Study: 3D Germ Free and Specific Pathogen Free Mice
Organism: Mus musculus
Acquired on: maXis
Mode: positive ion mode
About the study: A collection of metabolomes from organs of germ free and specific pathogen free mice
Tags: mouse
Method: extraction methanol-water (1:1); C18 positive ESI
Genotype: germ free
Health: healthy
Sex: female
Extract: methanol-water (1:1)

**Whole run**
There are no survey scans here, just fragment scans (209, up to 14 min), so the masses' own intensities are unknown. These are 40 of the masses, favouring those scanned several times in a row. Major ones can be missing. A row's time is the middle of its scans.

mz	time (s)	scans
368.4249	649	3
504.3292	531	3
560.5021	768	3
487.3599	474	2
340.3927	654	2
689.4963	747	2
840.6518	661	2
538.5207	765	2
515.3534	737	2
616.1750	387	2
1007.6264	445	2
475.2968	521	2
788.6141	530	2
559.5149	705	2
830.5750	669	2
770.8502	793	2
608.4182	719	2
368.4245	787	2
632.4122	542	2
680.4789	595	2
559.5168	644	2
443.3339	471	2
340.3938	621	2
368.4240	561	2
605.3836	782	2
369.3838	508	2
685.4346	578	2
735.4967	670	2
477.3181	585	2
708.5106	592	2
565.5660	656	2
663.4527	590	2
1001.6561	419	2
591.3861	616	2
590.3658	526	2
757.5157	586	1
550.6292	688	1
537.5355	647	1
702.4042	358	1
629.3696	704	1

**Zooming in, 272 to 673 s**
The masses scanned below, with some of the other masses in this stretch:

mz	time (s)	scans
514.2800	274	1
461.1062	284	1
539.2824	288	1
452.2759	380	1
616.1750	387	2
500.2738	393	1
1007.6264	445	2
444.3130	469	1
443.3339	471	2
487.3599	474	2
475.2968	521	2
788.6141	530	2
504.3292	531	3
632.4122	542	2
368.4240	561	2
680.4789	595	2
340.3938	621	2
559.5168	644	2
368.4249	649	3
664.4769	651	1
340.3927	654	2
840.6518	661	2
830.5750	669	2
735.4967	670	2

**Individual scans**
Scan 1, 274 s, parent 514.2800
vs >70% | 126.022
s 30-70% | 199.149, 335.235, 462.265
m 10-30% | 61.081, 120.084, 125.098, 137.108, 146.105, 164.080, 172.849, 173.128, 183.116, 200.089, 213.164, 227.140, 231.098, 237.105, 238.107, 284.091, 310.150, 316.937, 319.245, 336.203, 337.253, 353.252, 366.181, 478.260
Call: Mass differences fit 2 H2O to 478.260. Low-mass fragments fit 137.108 C8H13N2+. No confident formula. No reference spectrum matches.

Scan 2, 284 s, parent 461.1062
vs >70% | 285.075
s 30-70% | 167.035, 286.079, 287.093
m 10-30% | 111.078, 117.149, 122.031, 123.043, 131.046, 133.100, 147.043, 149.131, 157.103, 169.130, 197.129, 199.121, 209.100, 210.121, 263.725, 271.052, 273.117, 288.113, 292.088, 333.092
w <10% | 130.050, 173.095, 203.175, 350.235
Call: Mass differences fit C6H8O6 to 285.075. Low-mass fragments fit 130.050 C5H8NO3+. No confident formula. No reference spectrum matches.

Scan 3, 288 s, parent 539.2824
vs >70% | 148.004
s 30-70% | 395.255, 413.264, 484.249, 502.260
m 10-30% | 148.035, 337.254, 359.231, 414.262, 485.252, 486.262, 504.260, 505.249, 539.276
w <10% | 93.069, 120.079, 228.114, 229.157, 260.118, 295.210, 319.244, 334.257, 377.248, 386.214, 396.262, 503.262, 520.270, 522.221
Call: Mass differences fit 3 H2O to 485.252. Ion formula probably C26H45NNaO7S+. The selected precursor is its M+1 isotope peak.

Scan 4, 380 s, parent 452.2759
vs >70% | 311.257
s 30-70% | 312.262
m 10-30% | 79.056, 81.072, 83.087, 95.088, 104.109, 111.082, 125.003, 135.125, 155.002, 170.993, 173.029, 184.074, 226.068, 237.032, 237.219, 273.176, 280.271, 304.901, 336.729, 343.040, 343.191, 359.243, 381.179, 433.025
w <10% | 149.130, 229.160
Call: Mass differences fit C2H8NO4P to 311.257. Ion formula probably C21H43NO7P+.

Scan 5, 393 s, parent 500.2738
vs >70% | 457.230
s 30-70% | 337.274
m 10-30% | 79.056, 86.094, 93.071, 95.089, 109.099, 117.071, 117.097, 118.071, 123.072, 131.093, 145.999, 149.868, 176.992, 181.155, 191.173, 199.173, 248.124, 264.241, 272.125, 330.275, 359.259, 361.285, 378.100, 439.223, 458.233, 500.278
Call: Tentatively the lipid LPE 18:2 (C23H44NO7P, [M+Na]+).

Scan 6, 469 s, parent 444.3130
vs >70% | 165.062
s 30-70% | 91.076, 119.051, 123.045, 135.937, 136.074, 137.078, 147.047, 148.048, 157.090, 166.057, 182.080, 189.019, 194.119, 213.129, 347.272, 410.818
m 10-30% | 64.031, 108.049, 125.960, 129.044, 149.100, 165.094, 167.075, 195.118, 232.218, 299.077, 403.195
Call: Ion formula probably C27H42NO4+. A better scan would help confirm this.

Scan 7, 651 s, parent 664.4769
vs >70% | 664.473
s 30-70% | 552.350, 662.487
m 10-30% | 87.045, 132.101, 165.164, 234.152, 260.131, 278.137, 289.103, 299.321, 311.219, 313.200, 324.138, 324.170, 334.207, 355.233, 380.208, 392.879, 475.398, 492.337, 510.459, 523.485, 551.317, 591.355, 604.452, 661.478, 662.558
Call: Low-mass fragments fit 165.164 C12H21+, 87.045 C4H7O2+. No confident formula. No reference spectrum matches.

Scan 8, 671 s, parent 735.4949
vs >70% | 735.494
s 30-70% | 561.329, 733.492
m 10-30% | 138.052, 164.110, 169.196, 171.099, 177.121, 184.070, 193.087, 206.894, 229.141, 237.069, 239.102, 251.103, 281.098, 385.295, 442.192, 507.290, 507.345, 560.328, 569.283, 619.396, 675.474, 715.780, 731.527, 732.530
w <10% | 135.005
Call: Mass differences fit C2H4O2 to 675.474. Low-mass fragments fit 169.196 C12H25+. No confident formula. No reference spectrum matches.

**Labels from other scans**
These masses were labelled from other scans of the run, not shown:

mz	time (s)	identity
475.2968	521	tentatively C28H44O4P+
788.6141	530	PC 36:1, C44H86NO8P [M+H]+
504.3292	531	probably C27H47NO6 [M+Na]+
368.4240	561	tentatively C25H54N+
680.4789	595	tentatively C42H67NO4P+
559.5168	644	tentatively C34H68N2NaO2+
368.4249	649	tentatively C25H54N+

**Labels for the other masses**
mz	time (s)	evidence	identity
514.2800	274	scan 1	unlabelled
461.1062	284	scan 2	unlabelled
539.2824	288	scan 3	perhaps an isotope peak of C26H45NNaO7S+
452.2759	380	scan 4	tentatively C21H43NO7P+
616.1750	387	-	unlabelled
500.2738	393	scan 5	tentatively LPE 18:2, C23H44NO7P [M+Na]+
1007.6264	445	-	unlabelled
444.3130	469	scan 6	tentatively C27H42NO4+
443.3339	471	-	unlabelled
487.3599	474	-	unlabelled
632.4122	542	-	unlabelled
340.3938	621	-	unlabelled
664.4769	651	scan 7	unlabelled
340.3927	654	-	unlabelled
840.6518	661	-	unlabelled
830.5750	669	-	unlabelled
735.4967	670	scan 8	unlabelled